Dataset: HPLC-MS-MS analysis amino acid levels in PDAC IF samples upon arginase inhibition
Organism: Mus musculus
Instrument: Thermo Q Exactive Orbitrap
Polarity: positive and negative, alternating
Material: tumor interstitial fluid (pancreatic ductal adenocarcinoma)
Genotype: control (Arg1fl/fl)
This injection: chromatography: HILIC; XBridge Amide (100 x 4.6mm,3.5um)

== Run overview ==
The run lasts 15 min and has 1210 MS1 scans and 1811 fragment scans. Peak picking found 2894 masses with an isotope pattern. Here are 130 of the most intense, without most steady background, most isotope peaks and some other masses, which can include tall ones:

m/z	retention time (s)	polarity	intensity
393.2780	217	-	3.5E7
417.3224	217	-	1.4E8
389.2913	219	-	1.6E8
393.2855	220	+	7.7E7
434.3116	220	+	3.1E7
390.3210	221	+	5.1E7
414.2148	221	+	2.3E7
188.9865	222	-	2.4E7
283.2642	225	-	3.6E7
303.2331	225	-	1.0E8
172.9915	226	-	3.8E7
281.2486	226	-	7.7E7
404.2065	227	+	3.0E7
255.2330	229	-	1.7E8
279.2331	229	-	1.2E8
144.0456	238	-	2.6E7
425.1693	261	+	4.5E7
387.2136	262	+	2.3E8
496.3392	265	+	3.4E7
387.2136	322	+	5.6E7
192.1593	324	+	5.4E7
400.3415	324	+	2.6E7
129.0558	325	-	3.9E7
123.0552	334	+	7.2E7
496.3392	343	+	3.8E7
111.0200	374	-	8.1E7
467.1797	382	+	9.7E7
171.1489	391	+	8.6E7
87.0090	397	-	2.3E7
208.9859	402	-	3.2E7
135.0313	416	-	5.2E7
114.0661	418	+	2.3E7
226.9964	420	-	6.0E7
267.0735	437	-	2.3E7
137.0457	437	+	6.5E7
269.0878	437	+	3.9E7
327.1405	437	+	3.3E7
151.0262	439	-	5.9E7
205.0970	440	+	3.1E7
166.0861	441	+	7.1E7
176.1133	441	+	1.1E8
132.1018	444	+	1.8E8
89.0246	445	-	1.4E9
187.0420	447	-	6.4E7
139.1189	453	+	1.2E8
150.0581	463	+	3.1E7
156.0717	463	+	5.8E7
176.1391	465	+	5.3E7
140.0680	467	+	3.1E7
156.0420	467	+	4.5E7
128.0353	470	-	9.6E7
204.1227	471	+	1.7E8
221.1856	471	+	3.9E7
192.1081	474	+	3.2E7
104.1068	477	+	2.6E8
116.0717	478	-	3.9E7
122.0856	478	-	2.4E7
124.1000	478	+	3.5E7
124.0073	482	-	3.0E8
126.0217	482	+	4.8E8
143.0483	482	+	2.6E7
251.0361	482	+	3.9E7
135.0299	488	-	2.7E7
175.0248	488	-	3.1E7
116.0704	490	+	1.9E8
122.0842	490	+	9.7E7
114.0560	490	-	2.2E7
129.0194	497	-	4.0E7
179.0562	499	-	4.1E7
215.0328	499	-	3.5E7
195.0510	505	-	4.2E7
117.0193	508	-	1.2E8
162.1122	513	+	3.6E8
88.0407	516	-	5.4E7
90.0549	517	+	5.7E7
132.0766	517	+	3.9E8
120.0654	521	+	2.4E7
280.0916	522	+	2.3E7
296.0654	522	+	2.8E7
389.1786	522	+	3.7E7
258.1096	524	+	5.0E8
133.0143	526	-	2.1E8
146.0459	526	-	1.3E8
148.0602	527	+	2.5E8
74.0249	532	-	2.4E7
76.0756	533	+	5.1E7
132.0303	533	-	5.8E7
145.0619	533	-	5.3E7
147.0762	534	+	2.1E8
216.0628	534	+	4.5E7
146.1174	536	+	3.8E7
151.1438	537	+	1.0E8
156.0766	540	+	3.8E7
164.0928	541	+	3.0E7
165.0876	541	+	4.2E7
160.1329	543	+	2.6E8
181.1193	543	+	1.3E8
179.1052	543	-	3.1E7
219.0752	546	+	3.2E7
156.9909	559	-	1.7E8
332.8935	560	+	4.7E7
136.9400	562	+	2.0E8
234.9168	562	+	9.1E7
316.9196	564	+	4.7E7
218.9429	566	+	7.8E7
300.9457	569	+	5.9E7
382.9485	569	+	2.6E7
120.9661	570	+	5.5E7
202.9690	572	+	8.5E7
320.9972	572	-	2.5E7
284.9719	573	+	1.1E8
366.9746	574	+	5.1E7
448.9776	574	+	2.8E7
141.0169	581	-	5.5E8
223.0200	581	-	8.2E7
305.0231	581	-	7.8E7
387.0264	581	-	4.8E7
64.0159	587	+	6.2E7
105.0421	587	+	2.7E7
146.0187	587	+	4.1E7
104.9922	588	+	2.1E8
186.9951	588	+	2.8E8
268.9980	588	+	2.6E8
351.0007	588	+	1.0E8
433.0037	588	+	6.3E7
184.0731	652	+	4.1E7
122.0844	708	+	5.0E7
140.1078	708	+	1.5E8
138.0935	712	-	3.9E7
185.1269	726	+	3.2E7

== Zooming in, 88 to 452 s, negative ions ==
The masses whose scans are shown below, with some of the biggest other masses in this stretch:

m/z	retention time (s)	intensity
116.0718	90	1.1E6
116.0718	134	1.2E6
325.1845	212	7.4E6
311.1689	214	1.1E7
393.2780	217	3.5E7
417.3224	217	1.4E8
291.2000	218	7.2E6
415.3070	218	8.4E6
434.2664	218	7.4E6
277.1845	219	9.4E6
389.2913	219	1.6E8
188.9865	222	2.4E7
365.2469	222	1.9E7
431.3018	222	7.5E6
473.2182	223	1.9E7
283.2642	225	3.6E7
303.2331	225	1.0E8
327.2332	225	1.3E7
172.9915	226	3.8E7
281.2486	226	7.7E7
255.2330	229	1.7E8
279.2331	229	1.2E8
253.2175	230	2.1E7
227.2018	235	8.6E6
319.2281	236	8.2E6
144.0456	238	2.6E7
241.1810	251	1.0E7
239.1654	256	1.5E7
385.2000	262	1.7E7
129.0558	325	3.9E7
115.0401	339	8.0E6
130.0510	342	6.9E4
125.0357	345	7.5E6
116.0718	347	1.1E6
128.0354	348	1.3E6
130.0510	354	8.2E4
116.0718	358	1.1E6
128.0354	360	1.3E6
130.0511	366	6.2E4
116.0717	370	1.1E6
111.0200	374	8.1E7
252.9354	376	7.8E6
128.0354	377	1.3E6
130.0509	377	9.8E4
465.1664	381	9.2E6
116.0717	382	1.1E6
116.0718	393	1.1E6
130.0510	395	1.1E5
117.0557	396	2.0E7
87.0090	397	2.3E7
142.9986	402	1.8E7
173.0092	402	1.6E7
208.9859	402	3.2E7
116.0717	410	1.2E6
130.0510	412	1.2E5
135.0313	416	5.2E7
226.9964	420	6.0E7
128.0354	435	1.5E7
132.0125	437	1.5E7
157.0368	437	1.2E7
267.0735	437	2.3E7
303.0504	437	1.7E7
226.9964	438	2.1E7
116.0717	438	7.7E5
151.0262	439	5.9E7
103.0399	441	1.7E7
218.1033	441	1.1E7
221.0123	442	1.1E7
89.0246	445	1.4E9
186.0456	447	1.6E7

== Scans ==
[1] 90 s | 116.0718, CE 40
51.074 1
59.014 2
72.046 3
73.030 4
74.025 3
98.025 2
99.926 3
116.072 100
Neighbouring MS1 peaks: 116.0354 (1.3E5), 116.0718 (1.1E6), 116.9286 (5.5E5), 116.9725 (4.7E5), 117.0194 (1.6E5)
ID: Composition C5H10NO2-; not identified further. Confidence 1.00.
Annotated peaks:
116.072: precursor
74.025: C2H4NO2- (C3H6 lost)
73.030: C3H5O2- (C2H5N lost)
72.046: C3H6NO- (C2H4O lost)
59.014: C2H3O2- (C3H7N lost)

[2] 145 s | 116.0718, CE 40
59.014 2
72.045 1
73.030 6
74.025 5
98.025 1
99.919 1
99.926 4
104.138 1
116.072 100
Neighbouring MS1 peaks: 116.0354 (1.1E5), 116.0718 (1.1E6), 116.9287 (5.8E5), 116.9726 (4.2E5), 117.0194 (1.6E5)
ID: Composition C5H10NO2-; not identified further. Confidence 1.00. Likely class: Carboxylic acids and derivatives.
Annotated peaks:
116.072: precursor
74.025: C2H4NO2- (C3H6 lost)
73.030: C3H5O2- (C2H5N lost)
72.045: C3H6NO- (C2H4O lost)
59.014: C2H3O2- (C3H7N lost)

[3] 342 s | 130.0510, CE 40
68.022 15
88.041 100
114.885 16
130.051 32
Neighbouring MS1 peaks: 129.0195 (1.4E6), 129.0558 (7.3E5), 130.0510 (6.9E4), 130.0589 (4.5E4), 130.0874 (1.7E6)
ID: Composition C5H8NO3-; not identified further. Confidence 0.99.
Annotated peaks:
130.051: precursor
88.041: C3H6NO2- (C2H2O lost)

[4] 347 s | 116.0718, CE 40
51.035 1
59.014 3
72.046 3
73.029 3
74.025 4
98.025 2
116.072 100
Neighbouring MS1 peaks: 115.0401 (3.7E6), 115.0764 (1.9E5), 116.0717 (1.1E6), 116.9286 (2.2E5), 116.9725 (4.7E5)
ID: Composition C5H10NO2-; not identified further. Confidence 1.00.
Annotated peaks:
116.072: precursor
74.025: C2H4NO2- (C3H6 lost)
73.029: C3H5O2- (C2H5N lost)
72.046: C3H6NO- (C2H4O lost)
59.014: C2H3O2- (C3H7N lost)

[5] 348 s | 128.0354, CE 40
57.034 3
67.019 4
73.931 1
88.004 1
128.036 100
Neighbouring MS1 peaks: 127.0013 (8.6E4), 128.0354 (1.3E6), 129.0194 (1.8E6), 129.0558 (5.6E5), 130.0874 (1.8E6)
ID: Composition C5H6NO3-; not identified further. Confidence 0.94.
Annotated peaks:
128.036: precursor
88.004: C2H2NO3- (C3H4 lost)
67.019: C4H3O- (CH3NO2 lost)
57.034: C3H5O- (C2HNO2 lost)

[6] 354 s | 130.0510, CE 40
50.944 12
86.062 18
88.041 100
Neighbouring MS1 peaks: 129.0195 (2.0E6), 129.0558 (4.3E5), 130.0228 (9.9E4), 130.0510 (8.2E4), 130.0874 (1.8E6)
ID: Composition C5H8NO3-; not identified further. Confidence 1.00.
Annotated peaks:
88.041: C3H6NO2- (C2H2O lost)
86.062: C4H8NO- (CO2 lost)

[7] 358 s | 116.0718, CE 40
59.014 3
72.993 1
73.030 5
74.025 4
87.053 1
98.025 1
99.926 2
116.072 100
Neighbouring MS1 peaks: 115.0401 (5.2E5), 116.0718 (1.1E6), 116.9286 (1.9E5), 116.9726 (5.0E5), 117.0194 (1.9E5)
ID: Composition C5H10NO2-; not identified further. Confidence 1.00.
Annotated peaks:
116.072: precursor
74.025: C2H4NO2- (C3H6 lost)
73.030: C3H5O2- (C2H5N lost)
59.014: C2H3O2- (C3H7N lost)

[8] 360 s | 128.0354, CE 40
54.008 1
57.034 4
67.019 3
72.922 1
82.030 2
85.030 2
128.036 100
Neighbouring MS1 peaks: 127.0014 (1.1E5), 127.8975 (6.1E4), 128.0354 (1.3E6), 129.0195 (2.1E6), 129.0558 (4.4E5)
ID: Composition C5H6NO3-; not identified further. Confidence 1.00.
Annotated peaks:
128.036: precursor
85.030: C4H5O2- (HNCO lost)
82.030: C4H4NO- (CH2O2 lost)
67.019: C4H3O- (CH3NO2 lost)
57.034: C3H5O- (C2HNO2 lost)

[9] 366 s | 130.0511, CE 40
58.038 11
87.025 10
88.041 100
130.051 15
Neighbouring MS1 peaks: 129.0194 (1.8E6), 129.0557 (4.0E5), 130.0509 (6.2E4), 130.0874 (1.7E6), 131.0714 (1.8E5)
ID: Composition C5H8NO3-; not identified further. Confidence 0.97.
Annotated peaks:
130.051: precursor
88.041: C3H6NO2- (C2H2O lost)

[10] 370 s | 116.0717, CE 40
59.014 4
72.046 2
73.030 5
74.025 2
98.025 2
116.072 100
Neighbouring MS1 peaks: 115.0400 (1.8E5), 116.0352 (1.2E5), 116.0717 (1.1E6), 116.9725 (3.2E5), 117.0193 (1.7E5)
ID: Composition C5H10NO2-; not identified further. Confidence 1.00.
Annotated peaks:
116.072: precursor
74.025: C2H4NO2- (C3H6 lost)
73.030: C3H5O2- (C2H5N lost)
72.046: C3H6NO- (C2H4O lost)
59.014: C2H3O2- (C3H7N lost)

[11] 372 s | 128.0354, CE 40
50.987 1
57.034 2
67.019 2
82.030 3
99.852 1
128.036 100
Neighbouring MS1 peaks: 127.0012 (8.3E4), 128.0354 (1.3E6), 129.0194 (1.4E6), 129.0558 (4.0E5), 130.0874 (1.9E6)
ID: Composition C5H6NO3-; not identified further. Confidence 1.00.
Annotated peaks:
128.036: precursor
82.030: C4H4NO- (CH2O2 lost)
67.019: C4H3O- (CH3NO2 lost)
57.034: C3H5O- (C2HNO2 lost)

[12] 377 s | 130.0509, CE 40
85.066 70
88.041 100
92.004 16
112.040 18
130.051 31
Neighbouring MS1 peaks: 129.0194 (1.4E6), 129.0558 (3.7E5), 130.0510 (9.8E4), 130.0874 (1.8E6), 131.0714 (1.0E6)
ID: Composition C5H8NO3-; not identified further. Confidence 0.96.
Annotated peaks:
130.051: precursor
112.040: C5H6NO2- (H2O lost)
88.041: C3H6NO2- (C2H2O lost)

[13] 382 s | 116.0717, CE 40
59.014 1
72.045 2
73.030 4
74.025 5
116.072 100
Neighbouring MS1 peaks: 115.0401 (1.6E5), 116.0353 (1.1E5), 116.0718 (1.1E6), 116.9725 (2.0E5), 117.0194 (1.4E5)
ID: Composition C5H10NO2-; not identified further. Confidence 1.00.
Annotated peaks:
116.072: precursor
74.025: C2H4NO2- (C3H6 lost)
73.030: C3H5O2- (C2H5N lost)
72.045: C3H6NO- (C2H4O lost)
59.014: C2H3O2- (C3H7N lost)

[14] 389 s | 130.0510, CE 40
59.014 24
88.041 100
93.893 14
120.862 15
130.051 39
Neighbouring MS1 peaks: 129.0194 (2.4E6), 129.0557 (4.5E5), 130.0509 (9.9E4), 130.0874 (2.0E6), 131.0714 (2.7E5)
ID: Composition C5H8NO3-; not identified further. Confidence 0.96.
Annotated peaks:
130.051: precursor
88.041: C3H6NO2- (C2H2O lost)
59.014: C2H3O2- (C3H5NO lost)

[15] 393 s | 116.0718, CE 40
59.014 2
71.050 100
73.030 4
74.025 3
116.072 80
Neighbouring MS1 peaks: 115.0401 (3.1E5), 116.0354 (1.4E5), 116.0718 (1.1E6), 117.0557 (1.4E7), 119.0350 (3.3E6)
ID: Composition C5H10NO2-; not identified further. Confidence 1.00.
Annotated peaks:
116.072: precursor
71.050: C4H7O- (CH3NO lost)

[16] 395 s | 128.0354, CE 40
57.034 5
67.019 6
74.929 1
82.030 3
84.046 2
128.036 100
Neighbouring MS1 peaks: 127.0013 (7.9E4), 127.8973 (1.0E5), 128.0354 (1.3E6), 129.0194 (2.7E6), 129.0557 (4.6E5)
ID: Composition C5H6NO3-; not identified further. Confidence 1.00.
Annotated peaks:
128.036: precursor
84.046: C4H6NO- (CO2 lost)
82.030: C4H4NO- (CH2O2 lost)
67.019: C4H3O- (CH3NO2 lost)
57.034: C3H5O- (C2HNO2 lost)

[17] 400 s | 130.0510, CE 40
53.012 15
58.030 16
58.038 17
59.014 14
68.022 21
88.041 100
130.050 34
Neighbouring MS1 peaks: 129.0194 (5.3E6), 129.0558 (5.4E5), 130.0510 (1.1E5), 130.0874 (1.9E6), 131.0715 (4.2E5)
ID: Composition C5H8NO3-; not identified further. Confidence 1.00. Likely class: Carboxylic acids and derivatives.
Annotated peaks:
130.050: precursor
88.041: C3H6NO2- (C2H2O lost)
59.014: C2H3O2- (C3H5NO lost)
58.030: C2H4NO- (C3H4O2 lost)

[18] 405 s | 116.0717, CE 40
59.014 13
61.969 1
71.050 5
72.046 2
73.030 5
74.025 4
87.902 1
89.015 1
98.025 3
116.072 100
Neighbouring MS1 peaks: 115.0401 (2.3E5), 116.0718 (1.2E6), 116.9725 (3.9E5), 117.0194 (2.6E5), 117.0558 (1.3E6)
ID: Composition C5H10NO2-; not identified further. Confidence 1.00.
Annotated peaks:
116.072: precursor
74.025: C2H4NO2- (C3H6 lost)
73.030: C3H5O2- (C2H5N lost)
72.046: C3H6NO- (C2H4O lost)
71.050: C4H7O- (CH3NO lost)
59.014: C2H3O2- (C3H7N lost)

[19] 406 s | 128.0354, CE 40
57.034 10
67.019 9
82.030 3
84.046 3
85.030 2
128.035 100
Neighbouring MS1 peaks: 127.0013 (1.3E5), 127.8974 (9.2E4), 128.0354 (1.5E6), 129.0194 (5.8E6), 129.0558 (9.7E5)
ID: Composition C5H6NO3-; not identified further. Confidence 1.00.
Annotated peaks:
128.035: precursor
85.030: C4H5O2- (HNCO lost)
84.046: C4H6NO- (CO2 lost)
82.030: C4H4NO- (CH2O2 lost)
67.019: C4H3O- (CH3NO2 lost)
57.034: C3H5O- (C2HNO2 lost)

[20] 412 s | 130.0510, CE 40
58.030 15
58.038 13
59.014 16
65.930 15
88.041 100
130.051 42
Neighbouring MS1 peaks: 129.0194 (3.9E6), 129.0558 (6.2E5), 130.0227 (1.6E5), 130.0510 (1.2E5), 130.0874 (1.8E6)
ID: Composition C5H8NO3-; not identified further. Confidence 1.00.
Annotated peaks:
130.051: precursor
88.041: C3H6NO2- (C2H2O lost)
59.014: C2H3O2- (C3H5NO lost)
58.030: C2H4NO- (C3H4O2 lost)

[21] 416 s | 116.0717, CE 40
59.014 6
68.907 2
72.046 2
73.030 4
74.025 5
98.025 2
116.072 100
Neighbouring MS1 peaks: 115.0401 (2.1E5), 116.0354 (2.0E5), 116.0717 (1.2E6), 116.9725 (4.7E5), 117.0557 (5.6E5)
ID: Composition C5H10NO2-; not identified further. Confidence 1.00.
Annotated peaks:
116.072: precursor
74.025: C2H4NO2- (C3H6 lost)
73.030: C3H5O2- (C2H5N lost)
72.046: C3H6NO- (C2H4O lost)
59.014: C2H3O2- (C3H7N lost)

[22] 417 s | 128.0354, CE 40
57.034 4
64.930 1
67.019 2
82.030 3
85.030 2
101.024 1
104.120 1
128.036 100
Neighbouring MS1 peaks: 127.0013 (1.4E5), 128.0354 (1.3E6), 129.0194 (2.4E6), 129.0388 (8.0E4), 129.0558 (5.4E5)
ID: Composition C5H6NO3-; not identified further. Confidence 1.00.
Annotated peaks:
128.036: precursor
101.024: C4H5O3- (HCN lost)
85.030: C4H5O2- (HNCO lost)
82.030: C4H4NO- (CH2O2 lost)
67.019: C4H3O- (CH3NO2 lost)
57.034: C3H5O- (C2HNO2 lost)

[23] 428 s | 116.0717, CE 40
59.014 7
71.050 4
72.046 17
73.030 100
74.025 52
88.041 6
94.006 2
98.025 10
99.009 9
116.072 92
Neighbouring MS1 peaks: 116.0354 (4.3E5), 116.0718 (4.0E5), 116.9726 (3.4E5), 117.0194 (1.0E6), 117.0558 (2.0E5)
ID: Composition C5H10NO2-; not identified further. Confidence 1.00.
Annotated peaks:
116.072: precursor
88.041: C3H6NO2- (C2H4 lost)
74.025: C2H4NO2- (C3H6 lost)
73.030: C3H5O2- (C2H5N lost)
72.046: C3H6NO- (C2H4O lost)
59.014: C2H3O2- (C3H7N lost)

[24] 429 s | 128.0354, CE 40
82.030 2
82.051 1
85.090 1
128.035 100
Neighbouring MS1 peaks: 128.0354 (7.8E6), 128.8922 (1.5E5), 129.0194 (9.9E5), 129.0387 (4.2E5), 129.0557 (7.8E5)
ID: Composition C5H6NO3-; not identified further. Confidence 0.92.
Annotated peaks:
128.035: precursor
82.030: C4H4NO- (CH2O2 lost)

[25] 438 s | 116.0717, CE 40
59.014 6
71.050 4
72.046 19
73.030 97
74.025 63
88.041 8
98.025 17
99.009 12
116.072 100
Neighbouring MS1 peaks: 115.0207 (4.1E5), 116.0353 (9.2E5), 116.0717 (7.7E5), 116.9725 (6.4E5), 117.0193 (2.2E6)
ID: Composition C5H10NO2-; not identified further. Confidence 1.00.
Annotated peaks:
116.072: precursor
88.041: C3H6NO2- (C2H4 lost)
74.025: C2H4NO2- (C3H6 lost)
73.030: C3H5O2- (C2H5N lost)
72.046: C3H6NO- (C2H4O lost)
71.050: C4H7O- (CH3NO lost)
59.014: C2H3O2- (C3H7N lost)

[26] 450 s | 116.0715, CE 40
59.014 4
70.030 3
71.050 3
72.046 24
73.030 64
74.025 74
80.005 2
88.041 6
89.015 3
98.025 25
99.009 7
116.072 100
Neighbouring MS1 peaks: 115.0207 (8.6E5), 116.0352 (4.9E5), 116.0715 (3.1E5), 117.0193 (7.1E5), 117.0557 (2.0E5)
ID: Composition C5H10NO2-; not identified further. Confidence 1.00.
Annotated peaks:
116.072: precursor
88.041: C3H6NO2- (C2H4 lost)
74.025: C2H4NO2- (C3H6 lost)
73.030: C3H5O2- (C2H5N lost)
72.046: C3H6NO- (C2H4O lost)
71.050: C4H7O- (CH3NO lost)
59.014: C2H3O2- (C3H7N lost)

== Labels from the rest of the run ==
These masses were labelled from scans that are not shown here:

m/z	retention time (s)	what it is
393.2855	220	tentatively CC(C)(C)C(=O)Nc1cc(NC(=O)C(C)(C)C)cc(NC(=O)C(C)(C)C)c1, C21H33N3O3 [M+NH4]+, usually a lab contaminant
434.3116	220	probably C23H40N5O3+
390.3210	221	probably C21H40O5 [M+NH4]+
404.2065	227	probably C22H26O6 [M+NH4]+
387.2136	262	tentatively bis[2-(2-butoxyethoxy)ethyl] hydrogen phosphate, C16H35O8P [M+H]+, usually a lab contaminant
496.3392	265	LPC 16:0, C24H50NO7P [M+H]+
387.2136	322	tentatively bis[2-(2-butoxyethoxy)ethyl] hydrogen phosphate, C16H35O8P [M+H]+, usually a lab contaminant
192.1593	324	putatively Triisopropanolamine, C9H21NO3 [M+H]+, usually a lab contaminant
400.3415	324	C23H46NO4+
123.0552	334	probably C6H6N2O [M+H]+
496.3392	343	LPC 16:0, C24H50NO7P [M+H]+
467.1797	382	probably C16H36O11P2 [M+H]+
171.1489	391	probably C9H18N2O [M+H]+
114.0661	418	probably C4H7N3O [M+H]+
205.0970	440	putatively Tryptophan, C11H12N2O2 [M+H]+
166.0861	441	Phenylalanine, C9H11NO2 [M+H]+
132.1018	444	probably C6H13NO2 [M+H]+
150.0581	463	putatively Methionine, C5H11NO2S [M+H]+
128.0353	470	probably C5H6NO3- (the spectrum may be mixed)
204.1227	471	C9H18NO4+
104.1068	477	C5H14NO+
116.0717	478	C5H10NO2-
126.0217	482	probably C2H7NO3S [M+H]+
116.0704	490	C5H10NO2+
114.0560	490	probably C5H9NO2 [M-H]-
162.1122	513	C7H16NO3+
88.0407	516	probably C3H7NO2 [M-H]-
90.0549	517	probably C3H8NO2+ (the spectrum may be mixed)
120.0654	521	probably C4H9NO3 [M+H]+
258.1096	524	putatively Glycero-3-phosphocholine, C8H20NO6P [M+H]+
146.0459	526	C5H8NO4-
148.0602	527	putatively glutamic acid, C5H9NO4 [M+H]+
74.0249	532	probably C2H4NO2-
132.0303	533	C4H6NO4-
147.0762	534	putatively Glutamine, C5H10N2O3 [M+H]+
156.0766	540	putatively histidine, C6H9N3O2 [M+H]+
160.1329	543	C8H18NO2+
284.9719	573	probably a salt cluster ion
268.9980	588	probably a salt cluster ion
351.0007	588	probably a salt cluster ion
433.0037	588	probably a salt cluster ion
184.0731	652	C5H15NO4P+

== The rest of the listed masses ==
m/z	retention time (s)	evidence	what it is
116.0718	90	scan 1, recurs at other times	C5H10NO2- (perhaps background, or a peak's tail)
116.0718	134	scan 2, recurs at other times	C5H10NO2- (perhaps background, or a peak's tail)
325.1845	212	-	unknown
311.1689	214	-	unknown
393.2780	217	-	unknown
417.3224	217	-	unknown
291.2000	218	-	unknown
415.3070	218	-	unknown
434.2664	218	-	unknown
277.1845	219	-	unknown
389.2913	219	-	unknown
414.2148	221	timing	probably [M+K]+ of the molecule that gives 393.2855 (C21H33N3O3), usually a lab contaminant
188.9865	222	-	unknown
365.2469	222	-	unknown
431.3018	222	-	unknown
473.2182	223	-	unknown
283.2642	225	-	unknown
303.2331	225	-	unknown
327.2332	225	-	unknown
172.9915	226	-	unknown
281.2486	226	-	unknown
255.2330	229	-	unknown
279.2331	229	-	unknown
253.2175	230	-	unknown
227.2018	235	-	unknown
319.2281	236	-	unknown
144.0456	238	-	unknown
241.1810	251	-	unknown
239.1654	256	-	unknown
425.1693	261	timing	probably [M+K]+ of the molecule that gives 387.2136 (C16H35O8P), usually a lab contaminant
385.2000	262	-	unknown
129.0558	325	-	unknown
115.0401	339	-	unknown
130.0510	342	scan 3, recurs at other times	C5H8NO3- (perhaps background, or a peak's tail)
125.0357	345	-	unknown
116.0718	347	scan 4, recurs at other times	C5H10NO2- (perhaps background, or a peak's tail)
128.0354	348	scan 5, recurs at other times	C5H6NO3- (perhaps background, or a peak's tail)
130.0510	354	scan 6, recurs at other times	C5H8NO3- (perhaps background, or a peak's tail)
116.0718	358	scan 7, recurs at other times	C5H10NO2- (perhaps background, or a peak's tail)
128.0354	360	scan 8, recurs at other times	C5H6NO3- (perhaps background, or a peak's tail)
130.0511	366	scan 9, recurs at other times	C5H8NO3- (perhaps background, or a peak's tail)
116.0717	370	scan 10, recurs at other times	C5H10NO2- (perhaps background, or a peak's tail)
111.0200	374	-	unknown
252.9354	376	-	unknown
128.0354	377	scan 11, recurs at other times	C5H6NO3- (perhaps background, or a peak's tail)
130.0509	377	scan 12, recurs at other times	C5H8NO3- (perhaps background, or a peak's tail)
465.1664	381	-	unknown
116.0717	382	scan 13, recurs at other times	C5H10NO2- (perhaps background, or a peak's tail)
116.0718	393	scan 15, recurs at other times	C5H10NO2- (perhaps background, or a peak's tail)
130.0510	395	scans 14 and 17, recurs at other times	C5H8NO3- (perhaps background, or a peak's tail)
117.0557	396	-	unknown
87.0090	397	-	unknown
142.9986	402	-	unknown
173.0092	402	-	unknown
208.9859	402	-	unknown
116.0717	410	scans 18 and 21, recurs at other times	C5H10NO2- (perhaps background, or a peak's tail)
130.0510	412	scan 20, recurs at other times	C5H8NO3- (perhaps background, or a peak's tail)
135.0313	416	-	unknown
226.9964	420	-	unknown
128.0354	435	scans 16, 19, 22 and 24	C5H6NO3-
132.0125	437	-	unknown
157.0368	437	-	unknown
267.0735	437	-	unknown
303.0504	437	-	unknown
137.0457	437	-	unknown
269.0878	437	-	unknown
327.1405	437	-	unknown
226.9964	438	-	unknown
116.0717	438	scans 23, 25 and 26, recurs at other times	C5H10NO2- (perhaps background, or a peak's tail)
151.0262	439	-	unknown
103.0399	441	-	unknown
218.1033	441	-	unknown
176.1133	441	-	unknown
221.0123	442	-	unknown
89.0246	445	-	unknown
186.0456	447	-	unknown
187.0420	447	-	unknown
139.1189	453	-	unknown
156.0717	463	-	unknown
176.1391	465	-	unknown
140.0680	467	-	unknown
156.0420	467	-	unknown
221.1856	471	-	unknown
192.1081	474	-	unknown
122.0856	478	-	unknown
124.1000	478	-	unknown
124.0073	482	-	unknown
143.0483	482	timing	probably [M+NH4]+ of the molecule that gives 126.0217 (C2H7NO3S)
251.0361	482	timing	probably [2M+H]+ of the molecule that gives 126.0217 (C2H7NO3S)
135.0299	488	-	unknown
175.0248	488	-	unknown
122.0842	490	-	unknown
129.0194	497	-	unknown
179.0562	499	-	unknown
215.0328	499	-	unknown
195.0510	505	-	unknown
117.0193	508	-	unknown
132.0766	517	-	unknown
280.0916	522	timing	probably [M+Na]+ of the molecule that gives 258.1096 (putatively Glycero-3-phosphocholine)
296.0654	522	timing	probably [M+K]+ of the molecule that gives 258.1096 (putatively Glycero-3-phosphocholine)
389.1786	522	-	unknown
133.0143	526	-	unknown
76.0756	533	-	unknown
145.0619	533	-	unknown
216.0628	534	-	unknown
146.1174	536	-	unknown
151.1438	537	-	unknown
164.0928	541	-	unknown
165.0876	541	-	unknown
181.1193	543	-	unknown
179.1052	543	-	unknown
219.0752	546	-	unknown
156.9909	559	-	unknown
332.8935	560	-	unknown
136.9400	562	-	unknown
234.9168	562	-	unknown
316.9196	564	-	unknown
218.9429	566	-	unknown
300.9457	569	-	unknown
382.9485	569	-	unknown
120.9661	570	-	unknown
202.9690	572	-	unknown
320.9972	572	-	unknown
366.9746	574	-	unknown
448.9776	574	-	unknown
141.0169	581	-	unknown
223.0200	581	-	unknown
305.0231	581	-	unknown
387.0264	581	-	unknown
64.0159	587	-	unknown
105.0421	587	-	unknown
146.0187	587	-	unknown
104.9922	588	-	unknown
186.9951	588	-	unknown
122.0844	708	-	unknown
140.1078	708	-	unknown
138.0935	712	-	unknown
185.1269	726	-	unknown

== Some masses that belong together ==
- At 220 s, 2 masses probably come from one molecule, tentatively CC(C)(C)C(=O)Nc1cc(NC(=O)C(C)(C)C)cc(NC(=O)C(C)(C)C)c1 (C21H33N3O3), usually a lab contaminant: 393.2855 [M+NH4]+ and 414.2148 [M+K]+.
- At 262 s, 2 masses probably come from one molecule, tentatively bis[2-(2-butoxyethoxy)ethyl] hydrogen phosphate (C16H35O8P), usually a lab contaminant: 387.2136 [M+H]+ and 425.1693 [M+K]+.
- At 482 s, 3 masses probably come from one molecule, C2H7NO3S: 126.0217 [M+H]+, 143.0483 [M+NH4]+ and 251.0361 [2M+H]+.
- At 524 s, 3 masses probably come from one molecule, putatively Glycero-3-phosphocholine (C8H20NO6P): 258.1096 [M+H]+, 280.0916 [M+Na]+ and 296.0654 [M+K]+.